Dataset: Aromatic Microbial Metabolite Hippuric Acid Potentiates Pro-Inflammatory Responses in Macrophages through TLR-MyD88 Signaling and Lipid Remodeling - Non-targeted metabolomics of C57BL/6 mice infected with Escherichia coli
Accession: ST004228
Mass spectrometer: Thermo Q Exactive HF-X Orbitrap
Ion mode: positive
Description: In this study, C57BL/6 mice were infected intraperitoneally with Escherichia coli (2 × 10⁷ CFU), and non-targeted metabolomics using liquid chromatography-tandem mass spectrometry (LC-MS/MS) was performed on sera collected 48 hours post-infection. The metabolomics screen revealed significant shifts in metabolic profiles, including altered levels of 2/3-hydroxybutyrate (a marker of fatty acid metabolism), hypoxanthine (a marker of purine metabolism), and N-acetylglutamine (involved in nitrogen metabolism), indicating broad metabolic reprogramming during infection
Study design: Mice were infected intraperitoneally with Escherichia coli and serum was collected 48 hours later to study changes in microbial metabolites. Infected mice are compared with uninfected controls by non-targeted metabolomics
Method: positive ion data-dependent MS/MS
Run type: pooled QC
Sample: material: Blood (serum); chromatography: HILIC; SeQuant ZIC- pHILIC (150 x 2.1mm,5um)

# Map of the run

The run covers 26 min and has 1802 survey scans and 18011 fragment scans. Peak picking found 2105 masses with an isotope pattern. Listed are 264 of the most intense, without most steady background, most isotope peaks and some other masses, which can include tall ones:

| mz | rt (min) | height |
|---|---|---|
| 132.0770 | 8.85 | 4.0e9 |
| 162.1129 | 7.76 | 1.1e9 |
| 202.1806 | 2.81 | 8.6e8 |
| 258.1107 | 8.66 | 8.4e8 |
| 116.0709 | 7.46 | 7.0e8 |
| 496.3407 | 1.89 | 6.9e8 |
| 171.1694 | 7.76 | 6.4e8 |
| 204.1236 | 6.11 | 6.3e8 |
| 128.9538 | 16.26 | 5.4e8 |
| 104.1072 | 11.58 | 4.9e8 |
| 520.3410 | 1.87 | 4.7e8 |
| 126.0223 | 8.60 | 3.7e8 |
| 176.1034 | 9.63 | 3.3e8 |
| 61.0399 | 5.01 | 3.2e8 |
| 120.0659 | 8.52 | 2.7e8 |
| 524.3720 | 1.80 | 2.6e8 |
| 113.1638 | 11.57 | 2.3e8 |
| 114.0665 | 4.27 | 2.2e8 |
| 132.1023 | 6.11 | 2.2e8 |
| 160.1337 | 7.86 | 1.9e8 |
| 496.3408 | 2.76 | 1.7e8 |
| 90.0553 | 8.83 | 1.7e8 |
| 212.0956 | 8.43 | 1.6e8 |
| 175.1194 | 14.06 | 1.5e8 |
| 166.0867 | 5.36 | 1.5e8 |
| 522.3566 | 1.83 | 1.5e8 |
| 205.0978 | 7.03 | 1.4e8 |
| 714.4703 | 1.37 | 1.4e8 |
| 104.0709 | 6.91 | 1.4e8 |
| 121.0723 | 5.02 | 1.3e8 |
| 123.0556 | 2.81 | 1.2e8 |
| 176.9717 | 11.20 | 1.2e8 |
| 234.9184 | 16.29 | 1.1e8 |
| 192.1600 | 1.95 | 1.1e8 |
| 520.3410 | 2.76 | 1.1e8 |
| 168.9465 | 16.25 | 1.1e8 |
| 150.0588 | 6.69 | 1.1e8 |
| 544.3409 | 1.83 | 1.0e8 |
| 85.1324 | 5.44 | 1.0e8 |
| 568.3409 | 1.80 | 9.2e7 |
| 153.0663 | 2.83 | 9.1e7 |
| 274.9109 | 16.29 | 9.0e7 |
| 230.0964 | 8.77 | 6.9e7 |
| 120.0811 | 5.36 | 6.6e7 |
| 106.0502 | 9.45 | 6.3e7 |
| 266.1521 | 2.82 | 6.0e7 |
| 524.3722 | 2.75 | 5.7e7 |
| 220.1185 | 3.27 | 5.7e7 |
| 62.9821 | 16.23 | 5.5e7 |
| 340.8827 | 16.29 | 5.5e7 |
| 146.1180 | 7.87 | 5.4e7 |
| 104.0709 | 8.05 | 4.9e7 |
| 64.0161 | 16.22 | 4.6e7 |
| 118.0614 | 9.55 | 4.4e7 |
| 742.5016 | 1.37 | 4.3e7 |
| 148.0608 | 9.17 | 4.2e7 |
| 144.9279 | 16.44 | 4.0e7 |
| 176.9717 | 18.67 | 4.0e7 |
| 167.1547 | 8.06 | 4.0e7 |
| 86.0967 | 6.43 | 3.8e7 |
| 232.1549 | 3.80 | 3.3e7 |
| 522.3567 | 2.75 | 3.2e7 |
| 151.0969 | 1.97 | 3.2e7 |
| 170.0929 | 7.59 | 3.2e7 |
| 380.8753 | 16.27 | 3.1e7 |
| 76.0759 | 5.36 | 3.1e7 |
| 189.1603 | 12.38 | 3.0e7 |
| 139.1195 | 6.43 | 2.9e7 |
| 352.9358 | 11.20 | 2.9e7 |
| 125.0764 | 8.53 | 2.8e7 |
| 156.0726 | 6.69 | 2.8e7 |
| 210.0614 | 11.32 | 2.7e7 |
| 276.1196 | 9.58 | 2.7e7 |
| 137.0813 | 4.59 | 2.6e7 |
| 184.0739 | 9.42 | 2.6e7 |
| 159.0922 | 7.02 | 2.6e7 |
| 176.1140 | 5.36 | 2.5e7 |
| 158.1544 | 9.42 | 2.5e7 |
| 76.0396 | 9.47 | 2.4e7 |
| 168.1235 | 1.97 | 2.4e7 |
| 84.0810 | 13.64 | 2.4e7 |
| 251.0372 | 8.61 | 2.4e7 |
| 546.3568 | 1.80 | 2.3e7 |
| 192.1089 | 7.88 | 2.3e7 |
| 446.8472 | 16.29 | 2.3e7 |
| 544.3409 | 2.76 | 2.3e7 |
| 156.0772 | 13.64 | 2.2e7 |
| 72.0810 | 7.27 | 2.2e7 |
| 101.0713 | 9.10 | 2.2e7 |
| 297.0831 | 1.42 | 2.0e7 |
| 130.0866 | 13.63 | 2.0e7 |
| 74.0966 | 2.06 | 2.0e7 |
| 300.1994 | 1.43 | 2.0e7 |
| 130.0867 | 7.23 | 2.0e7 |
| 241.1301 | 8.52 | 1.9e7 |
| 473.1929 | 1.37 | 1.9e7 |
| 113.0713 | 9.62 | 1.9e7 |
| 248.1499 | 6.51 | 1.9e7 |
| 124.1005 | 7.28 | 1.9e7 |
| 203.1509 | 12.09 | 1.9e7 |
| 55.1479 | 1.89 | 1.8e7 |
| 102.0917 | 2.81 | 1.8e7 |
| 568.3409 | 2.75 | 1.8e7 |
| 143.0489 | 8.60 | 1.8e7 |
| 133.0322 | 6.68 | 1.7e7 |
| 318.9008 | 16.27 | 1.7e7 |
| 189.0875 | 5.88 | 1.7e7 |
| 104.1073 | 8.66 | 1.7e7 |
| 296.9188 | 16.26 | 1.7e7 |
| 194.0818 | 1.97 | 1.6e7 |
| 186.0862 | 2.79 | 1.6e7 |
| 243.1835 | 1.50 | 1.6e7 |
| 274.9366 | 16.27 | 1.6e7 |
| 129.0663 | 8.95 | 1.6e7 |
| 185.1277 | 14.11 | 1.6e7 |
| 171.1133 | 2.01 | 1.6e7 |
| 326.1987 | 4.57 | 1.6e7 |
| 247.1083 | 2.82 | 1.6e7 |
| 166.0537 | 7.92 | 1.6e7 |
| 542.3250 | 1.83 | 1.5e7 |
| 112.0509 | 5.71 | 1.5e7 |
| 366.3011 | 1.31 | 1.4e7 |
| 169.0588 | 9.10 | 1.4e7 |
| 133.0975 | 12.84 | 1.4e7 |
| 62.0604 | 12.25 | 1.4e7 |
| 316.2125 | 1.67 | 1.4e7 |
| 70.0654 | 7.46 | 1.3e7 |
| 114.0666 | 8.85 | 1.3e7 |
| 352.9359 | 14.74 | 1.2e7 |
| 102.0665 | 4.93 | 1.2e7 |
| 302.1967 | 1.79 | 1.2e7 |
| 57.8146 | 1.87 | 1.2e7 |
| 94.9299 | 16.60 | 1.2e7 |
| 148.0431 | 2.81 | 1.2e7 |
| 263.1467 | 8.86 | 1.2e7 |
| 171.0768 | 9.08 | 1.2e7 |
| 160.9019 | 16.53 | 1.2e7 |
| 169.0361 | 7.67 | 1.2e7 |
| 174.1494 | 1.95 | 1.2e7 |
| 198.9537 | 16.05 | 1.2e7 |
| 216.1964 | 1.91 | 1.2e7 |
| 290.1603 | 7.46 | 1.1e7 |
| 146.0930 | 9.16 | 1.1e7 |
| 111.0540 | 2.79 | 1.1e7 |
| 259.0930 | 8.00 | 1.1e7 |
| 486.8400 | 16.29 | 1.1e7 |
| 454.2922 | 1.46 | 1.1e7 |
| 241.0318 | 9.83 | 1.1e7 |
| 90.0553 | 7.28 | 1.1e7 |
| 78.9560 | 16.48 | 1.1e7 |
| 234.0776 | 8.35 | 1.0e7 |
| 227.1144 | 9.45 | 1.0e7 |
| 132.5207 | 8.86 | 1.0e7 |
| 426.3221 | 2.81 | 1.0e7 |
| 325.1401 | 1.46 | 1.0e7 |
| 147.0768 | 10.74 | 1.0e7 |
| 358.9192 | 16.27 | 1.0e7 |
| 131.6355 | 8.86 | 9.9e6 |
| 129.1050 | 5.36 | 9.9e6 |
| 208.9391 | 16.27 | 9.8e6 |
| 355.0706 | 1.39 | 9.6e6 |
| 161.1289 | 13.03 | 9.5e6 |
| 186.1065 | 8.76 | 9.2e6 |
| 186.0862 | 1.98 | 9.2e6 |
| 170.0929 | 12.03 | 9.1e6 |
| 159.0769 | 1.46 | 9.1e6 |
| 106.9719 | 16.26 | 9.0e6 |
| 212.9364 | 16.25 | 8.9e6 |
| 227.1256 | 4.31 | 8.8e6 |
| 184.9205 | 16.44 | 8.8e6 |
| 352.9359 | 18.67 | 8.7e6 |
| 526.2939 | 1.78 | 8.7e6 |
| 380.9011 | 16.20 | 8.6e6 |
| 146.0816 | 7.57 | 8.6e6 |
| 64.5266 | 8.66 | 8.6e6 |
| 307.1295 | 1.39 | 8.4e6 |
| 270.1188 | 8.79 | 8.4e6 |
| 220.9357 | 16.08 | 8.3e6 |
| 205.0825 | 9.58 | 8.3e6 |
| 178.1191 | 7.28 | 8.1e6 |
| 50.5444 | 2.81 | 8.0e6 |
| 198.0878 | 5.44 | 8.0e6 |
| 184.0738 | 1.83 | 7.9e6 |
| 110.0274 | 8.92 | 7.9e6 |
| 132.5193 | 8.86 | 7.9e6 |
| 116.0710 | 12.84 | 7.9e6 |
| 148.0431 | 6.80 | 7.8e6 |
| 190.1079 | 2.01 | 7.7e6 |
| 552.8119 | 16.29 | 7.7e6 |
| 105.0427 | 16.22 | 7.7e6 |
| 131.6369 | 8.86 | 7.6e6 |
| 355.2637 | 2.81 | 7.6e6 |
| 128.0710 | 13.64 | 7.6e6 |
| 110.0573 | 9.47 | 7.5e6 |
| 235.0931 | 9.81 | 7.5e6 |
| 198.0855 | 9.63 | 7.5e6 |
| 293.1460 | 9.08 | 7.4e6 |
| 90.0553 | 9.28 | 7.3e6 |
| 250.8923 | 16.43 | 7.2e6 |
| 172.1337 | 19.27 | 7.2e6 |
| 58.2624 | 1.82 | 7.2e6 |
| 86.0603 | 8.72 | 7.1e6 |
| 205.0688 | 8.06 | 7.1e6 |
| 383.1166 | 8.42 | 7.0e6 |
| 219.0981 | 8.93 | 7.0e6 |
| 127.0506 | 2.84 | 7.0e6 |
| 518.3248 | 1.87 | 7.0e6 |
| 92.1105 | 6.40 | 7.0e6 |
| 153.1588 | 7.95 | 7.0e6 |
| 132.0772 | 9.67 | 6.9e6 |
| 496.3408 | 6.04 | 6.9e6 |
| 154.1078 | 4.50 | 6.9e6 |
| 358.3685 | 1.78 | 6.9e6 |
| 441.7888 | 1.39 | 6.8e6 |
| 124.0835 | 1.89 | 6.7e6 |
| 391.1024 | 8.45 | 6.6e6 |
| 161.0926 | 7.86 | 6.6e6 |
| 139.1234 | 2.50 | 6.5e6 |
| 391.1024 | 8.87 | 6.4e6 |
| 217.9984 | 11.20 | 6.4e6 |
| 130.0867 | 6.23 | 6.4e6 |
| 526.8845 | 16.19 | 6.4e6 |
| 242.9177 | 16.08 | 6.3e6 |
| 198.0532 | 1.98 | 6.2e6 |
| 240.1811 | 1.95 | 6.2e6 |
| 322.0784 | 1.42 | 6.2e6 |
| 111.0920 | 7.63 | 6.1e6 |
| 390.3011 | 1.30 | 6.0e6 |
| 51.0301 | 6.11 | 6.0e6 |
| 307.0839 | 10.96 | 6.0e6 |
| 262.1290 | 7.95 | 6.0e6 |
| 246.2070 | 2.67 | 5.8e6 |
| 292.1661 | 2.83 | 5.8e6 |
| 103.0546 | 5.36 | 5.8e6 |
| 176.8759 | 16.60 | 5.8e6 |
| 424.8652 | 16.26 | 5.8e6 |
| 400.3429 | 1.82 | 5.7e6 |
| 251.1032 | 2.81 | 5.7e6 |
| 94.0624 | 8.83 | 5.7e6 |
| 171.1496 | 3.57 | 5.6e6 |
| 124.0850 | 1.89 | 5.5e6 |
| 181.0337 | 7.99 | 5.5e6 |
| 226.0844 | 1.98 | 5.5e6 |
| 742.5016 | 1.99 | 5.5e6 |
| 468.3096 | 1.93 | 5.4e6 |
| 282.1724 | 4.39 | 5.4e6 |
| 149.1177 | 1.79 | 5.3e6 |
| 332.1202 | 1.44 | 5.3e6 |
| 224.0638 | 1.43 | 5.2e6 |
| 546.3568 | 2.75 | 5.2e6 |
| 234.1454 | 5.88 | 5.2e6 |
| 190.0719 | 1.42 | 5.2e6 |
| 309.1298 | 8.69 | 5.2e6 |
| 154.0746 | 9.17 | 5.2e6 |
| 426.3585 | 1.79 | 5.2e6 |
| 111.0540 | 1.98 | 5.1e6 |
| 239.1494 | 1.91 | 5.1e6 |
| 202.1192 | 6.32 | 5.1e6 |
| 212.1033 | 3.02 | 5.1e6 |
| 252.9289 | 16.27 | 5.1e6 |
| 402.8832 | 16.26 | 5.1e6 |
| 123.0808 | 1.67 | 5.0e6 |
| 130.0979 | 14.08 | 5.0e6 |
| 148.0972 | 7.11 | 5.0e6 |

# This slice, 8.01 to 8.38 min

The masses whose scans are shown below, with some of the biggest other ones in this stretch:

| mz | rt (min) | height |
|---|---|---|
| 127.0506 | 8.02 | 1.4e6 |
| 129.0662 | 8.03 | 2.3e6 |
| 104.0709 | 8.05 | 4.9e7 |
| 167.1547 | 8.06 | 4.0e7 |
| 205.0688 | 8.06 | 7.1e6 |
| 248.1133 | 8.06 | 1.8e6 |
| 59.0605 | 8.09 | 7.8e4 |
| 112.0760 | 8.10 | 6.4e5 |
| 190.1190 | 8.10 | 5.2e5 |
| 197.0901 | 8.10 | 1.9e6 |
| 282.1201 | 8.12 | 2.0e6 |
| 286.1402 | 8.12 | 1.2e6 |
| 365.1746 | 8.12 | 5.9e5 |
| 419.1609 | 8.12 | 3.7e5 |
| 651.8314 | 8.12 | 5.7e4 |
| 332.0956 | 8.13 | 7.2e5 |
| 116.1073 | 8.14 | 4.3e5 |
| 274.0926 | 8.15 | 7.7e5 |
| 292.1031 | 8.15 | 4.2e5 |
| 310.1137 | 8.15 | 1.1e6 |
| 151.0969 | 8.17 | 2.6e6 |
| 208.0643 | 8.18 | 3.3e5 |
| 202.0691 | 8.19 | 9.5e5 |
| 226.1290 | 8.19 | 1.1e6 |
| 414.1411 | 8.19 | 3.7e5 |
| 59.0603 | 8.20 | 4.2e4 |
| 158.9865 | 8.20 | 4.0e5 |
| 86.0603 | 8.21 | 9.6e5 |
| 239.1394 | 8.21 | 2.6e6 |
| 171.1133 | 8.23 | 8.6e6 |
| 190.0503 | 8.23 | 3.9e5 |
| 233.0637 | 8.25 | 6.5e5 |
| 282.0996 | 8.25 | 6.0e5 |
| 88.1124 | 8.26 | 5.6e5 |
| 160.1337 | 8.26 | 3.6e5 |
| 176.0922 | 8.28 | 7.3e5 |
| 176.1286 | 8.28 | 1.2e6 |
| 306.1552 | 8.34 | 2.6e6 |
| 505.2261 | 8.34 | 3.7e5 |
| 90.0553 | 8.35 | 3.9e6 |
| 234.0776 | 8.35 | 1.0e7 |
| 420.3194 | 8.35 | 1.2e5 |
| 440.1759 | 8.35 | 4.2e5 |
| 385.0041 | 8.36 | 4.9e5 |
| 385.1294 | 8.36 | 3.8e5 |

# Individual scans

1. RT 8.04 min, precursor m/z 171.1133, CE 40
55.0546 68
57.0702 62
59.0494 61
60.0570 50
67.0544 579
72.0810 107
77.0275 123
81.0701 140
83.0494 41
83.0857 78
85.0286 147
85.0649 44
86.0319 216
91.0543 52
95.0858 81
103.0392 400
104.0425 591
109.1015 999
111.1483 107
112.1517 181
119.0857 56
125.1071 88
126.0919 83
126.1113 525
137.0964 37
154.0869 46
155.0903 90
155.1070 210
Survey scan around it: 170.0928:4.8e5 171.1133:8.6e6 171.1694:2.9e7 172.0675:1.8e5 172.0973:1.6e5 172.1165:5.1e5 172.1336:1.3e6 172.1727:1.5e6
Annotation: Fragments: 85.0286 C4H5O2+, 67.0544 C5H7+. Ion C8H15N2O2+, likely [M+H]+ of C8H14N2O2; structure open. Some main peaks are unassigned, so the spectrum may be mixed. The spectrum may be mixed.

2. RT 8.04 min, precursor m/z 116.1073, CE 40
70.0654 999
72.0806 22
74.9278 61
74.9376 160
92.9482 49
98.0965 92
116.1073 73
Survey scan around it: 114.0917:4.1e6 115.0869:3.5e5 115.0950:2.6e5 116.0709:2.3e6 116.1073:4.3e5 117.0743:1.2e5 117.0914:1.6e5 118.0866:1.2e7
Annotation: Assigned ions: 98.0965 C6H12N+, 70.0654 C4H8N+. The ion is C6H14NO+. Estimated probability 1.00.

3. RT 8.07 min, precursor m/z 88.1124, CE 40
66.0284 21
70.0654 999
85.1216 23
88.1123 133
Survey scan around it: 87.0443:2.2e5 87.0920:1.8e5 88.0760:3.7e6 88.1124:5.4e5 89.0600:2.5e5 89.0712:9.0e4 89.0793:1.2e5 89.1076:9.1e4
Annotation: The ion is C5H14N+. The spectrum may be mixed.

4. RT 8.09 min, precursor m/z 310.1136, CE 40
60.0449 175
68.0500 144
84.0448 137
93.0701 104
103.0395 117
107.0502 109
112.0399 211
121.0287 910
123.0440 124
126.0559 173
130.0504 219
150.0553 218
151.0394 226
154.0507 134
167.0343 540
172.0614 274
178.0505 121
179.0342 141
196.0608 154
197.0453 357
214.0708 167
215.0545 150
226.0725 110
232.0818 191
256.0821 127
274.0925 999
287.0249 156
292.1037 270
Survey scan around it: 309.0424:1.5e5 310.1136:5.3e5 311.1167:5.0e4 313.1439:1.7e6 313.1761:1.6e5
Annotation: Neutral losses: H2O (water) to 292.1037, H4O2 (two waters) to 274.0925. [M+H]+, C11H19NO9, CC(=O)NC1C(O)CC(O)(C(=O)O)OC1C(O)C(O)CO, N-acetylneuraminate [level 2] The spectrum does not separate it from Aceneuramic acid (CC(=O)NC(C(O)CC(=O)C(=O)O)C(O)C(O)C(O)CO). Belongs to Organic oxygen compounds / Organooxygen compounds.

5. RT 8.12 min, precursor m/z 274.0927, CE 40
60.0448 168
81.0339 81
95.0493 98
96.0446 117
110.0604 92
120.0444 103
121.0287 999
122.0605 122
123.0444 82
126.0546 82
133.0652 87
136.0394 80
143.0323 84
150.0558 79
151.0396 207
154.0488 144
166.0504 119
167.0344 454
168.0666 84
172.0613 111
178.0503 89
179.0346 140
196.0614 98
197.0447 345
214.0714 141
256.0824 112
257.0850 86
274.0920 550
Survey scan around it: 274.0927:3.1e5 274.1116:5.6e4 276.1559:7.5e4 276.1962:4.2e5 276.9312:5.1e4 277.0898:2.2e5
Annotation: Appears at about the same time as scan 4, and the two masses fit one molecule, C11H19NO9, as [M+H]+ there and [M+H-2H2O]+ here. So this ion is probably C11H16NO7+.

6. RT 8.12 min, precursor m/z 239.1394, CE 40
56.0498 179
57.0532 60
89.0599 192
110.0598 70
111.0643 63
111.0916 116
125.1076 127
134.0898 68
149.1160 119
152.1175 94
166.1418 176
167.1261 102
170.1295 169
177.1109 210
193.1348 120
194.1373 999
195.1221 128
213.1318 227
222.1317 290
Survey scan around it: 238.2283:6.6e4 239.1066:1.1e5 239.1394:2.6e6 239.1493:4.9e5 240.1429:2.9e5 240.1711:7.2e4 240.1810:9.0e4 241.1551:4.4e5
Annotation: Neutral losses: CH2O2 to 193.1348. The ion is C12H19N2O3+. Another ion of the same compound would help confirm this. Some main peaks are unassigned, so the spectrum may be mixed.

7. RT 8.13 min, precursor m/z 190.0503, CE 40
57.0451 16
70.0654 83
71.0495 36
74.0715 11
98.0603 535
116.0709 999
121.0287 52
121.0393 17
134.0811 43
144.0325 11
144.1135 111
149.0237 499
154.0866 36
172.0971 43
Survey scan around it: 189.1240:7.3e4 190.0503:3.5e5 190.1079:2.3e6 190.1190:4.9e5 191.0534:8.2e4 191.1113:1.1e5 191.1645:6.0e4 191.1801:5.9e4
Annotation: Assigned product ions: 149.0237 C8H5O3+, 121.0287 C7H5O2+. Best ion formula, uncertain: C10H8NO3+. The spectrum may be mixed.

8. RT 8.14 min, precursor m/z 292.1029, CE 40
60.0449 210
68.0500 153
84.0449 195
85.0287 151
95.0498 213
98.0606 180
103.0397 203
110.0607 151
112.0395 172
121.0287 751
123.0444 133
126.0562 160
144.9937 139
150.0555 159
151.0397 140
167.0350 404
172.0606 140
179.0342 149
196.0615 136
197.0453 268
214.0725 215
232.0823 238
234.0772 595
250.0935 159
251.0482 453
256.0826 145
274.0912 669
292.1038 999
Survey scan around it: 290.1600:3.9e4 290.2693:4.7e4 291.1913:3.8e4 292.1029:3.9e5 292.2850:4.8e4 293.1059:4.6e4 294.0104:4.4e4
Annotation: Appears at about the same time as scan 4, and together they fit one molecule, C11H19NO9, as [M+H]+ there and [M+H-H2O]+ here. The ion is then C11H18NO8+.

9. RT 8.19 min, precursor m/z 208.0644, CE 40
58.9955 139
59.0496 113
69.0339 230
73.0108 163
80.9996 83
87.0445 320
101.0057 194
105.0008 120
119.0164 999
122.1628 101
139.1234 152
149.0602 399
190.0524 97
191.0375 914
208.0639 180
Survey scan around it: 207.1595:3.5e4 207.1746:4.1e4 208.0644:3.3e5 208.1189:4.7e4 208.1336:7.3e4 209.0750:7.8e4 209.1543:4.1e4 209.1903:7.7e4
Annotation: Peaks explained: 191.0375 C7H11O4S+, 119.0164 C4H7O2S+, 87.0445 C4H7O2+. The ion is C7H14NO4S+. Estimated probability 1.00. Class: Carboxylic acids and derivatives.

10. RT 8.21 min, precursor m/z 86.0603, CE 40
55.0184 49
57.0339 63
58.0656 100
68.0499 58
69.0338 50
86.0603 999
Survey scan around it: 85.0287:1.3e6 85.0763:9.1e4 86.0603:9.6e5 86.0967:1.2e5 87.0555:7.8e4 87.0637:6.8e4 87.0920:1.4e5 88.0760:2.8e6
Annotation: Neutral losses: NH3 to 69.0338, H2O to 68.0499, CO to 58.0656, CH5N to 55.0184. The ion is C4H8NO+. A better scan would help confirm this. Estimated probability 0.90.

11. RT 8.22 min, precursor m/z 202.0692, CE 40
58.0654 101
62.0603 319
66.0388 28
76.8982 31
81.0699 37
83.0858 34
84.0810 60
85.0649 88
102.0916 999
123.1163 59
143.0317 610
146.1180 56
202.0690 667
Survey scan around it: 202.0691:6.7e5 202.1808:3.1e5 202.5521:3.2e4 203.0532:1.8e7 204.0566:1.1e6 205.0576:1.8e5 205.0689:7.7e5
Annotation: Assigned product ions: 143.0317 C4H8NaO4+, 85.0649 C5H9O+, 62.0603 C2H8NO+, 58.0654 C3H8N+. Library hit: 2-amino-3,4,5,6-tetrahydroxyhexanal; C6H13NO5; [M+Na]+; NC(C=O)C(O)C(O)C(O)CO. Belongs to Organic oxygen compounds > Organooxygen compounds.

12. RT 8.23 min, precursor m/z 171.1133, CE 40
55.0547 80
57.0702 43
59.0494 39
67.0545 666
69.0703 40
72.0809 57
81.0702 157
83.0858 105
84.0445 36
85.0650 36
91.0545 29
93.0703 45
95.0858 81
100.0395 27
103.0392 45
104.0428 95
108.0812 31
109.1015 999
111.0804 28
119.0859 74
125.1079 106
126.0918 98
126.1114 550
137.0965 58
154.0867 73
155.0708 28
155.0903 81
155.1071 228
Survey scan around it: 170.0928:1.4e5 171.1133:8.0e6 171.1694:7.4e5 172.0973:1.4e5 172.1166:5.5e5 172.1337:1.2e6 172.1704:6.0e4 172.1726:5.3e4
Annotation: Neutral losses: CH2O2 to 125.1079. Fragment formulas: 81.0702 C6H9+, 67.0545 C5H7+. The ion is C8H15N2O2+.

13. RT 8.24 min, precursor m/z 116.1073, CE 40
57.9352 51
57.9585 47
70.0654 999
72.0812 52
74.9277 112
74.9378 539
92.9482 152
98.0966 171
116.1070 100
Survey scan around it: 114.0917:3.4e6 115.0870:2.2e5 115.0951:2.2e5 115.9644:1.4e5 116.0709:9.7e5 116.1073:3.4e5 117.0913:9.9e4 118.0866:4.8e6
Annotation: Peaks explained: 98.0966 C6H12N+, 72.0812 C4H10N+, 70.0654 C4H8N+. The ion is C6H14NO+. Estimated probability 1.00.

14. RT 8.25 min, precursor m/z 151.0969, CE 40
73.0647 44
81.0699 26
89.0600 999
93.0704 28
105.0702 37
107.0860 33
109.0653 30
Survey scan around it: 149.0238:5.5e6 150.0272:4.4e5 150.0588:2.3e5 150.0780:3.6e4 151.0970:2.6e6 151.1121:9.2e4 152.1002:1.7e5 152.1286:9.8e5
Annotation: Assigned product ions: 89.0600 C4H9O2+, 73.0647 C4H9O+. [M+H]+ of C6H14O4; a weak lead is Triethylene glycol, OCCOCCOCCO or something close to it. Estimated probability 0.52. Class: Organooxygen compounds.
Structure candidates for C6H14O4 [M+H]+, most likely first: Triethylene glycol, OCCOCCOCCO 0.46 | something else 0.54

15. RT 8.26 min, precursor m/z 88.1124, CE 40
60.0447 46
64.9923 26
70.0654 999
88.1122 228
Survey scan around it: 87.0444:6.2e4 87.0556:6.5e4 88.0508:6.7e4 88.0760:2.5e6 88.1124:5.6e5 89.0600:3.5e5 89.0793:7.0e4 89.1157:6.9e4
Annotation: Best ion formula, uncertain: C5H14N+. The spectrum may be mixed.

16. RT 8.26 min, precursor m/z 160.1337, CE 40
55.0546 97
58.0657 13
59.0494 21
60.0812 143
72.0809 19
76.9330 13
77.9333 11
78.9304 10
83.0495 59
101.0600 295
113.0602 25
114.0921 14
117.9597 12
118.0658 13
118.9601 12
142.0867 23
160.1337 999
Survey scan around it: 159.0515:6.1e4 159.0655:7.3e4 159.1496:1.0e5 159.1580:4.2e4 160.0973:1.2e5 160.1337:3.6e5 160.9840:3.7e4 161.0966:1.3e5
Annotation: Peaks explained: 101.0600 C5H9O2+, 83.0495 C5H7O+, 60.0812 C3H10N+, 55.0546 C4H7+. The ion is C8H18NO2+. Estimated probability 1.00.

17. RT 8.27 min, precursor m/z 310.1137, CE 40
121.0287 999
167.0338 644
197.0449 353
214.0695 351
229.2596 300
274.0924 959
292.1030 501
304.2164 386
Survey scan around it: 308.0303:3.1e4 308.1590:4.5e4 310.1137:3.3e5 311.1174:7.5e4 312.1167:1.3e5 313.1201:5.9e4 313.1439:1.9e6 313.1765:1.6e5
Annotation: Neutral losses: H2O to 292.1030, 2 H2O to 274.0924. Likely N-acetylneuraminate, CC(=O)NC1C(O)CC(O)(C(=O)O)OC1C(O)C(O)CO (C11H19NO9, [M+H]+). Estimated probability 0.79. Class: Organooxygen compounds.
Structure candidates for C11H19NO9 [M+H]+, most likely first: N-acetylneuraminate, CC(=O)NC1C(O)CC(O)(C(=O)O)OC1C(O)C(O)CO 0.79 | Aceneuramic acid, CC(=O)NC(C(O)CC(=O)C(=O)O)C(O)C(O)C(O)CO 0.05 | CC(=O)NC1C(O)CC2(OC1C(O)C(O)CO)OC2(O)O 0.05 | something else 0.11

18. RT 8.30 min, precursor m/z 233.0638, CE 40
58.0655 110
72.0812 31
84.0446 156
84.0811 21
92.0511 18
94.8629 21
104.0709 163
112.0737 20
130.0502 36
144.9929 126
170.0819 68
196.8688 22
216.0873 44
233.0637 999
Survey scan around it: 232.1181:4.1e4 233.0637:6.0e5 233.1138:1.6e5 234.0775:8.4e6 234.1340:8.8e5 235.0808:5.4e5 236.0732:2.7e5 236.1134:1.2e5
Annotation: Fragments with one fitting formula: 130.0502 C5H8NO3+, 84.0446 C4H6NO+, 58.0655 C3H8N+. Possible markers: 84.0446 (glutamate or glutamine fragment).

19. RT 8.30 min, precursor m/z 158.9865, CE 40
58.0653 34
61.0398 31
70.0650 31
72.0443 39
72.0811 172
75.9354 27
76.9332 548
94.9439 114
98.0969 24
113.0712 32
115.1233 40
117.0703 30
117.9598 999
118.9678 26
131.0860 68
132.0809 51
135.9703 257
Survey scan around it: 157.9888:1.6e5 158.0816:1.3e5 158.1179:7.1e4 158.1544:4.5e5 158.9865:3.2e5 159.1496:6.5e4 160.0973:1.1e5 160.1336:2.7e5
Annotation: Likely inorganic or metal-containing ion. Estimated probability 0.80.

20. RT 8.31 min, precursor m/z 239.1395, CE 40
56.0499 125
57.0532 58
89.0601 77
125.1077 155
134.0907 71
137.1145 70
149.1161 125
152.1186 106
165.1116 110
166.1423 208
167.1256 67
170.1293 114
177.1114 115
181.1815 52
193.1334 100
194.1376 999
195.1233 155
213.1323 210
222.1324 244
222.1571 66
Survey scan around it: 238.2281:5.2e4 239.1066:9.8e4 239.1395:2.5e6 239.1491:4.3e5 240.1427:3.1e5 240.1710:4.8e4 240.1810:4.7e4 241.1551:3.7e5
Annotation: Neutral losses: CH2O2 to 193.1334. Best ion formula, uncertain: C12H19N2O3+. The call may need more than this one scan. Some main peaks are unassigned, so the spectrum may be mixed.

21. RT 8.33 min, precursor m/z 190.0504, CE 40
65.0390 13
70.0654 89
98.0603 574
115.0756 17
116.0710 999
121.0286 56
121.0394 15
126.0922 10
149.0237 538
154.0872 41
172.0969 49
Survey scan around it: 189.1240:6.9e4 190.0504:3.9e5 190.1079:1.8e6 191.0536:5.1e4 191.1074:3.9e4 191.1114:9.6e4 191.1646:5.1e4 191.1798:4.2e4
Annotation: Fragments: 149.0237 C8H5O3+, 121.0286 C7H5O2+. Best ion formula, uncertain: C10H8NO3+. The spectrum may be mixed.

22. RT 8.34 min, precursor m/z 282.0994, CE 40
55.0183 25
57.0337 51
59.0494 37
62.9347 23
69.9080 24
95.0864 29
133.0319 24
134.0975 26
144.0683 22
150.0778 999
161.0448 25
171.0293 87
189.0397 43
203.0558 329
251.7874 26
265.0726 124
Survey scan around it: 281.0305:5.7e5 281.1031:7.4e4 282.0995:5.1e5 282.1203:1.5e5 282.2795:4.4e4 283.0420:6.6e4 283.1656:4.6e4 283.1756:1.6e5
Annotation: Neutral losses: NH3 to 265.0726. Fragments with one fitting formula: 171.0293 C7H7O5+, 150.0778 C6H8N5+, 57.0337 C3H5O+.

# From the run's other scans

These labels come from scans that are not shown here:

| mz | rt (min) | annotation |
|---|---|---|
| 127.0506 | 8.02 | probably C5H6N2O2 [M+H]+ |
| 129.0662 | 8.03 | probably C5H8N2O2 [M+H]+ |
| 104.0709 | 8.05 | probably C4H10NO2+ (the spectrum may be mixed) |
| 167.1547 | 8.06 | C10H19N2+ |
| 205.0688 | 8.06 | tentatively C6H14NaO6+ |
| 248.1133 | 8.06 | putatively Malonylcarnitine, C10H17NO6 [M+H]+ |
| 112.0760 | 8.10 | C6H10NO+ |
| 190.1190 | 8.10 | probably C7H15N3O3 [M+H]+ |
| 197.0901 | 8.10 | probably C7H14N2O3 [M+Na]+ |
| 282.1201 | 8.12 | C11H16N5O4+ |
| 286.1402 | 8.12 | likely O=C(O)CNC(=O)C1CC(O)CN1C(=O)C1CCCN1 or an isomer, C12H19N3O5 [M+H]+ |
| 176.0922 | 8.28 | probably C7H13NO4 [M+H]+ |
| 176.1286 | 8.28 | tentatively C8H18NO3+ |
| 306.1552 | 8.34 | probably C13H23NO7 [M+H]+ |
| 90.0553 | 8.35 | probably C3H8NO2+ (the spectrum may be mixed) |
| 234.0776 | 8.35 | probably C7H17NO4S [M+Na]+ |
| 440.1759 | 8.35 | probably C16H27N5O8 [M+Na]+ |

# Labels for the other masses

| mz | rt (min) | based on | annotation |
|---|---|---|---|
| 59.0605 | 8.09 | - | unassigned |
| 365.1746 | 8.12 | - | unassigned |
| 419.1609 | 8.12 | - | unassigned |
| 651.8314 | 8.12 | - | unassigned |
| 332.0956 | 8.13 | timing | probably [M+Na]+ of the molecule that gives 310.1137 (putatively N-acetylneuraminate or an isomer) |
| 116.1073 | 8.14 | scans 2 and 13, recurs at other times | C6H14NO+ (perhaps background, or a peak's tail) |
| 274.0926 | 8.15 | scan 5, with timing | probably [M+H-2H2O]+ of the molecule that gives 310.1137 (putatively N-acetylneuraminate or an isomer) |
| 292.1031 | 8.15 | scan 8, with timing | probably [M+H-H2O]+ of the molecule that gives 310.1137 (putatively N-acetylneuraminate or an isomer) |
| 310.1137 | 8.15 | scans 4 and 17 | putatively N-acetylneuraminate or an isomer, C11H19NO9 [M+H]+ |
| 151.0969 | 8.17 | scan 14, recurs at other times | tentatively Triethylene glycol or an isomer, C6H14O4 [M+H]+, usually a lab contaminant (perhaps background, or a peak's tail) |
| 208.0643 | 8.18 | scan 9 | C7H14NO4S+ |
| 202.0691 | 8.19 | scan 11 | putatively 2-amino-3,4,5,6-tetrahydroxyhexanal, C6H13NO5 [M+Na]+ |
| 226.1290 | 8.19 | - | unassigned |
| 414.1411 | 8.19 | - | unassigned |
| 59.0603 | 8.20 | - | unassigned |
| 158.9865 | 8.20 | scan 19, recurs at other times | probably an inorganic or metal-containing ion (perhaps background, or a peak's tail) |
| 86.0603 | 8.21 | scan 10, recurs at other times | probably C4H8NO+ (perhaps background, or a peak's tail) |
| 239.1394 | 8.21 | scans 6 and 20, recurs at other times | probably C12H19N2O3+ (the spectrum may be mixed) (perhaps background, or a peak's tail) |
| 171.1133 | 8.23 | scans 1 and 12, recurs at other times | probably C8H14N2O2 [M+H]+ (the spectrum may be mixed) (perhaps background, or a peak's tail) |
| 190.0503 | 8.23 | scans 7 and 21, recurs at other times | tentatively C10H8NO3+ (the spectrum may be mixed) (perhaps background, or a peak's tail) |
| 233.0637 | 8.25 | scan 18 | unassigned |
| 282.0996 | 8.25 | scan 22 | unassigned |
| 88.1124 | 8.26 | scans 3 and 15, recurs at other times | probably C5H14N+ (the spectrum may be mixed) (perhaps background, or a peak's tail) |
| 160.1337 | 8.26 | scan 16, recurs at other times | C8H18NO2+ (perhaps background, or a peak's tail) |
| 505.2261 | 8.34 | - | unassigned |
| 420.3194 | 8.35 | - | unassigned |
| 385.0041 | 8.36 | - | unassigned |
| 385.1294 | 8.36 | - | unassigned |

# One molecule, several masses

- At 8.15 min, 4 masses probably come from one molecule, putatively N-acetylneuraminate or an isomer (C11H19NO9): 310.1137 [M+H]+, 332.0956 [M+Na]+, 292.1031 [M+H-H2O]+ and 274.0926 [M+H-2H2O]+.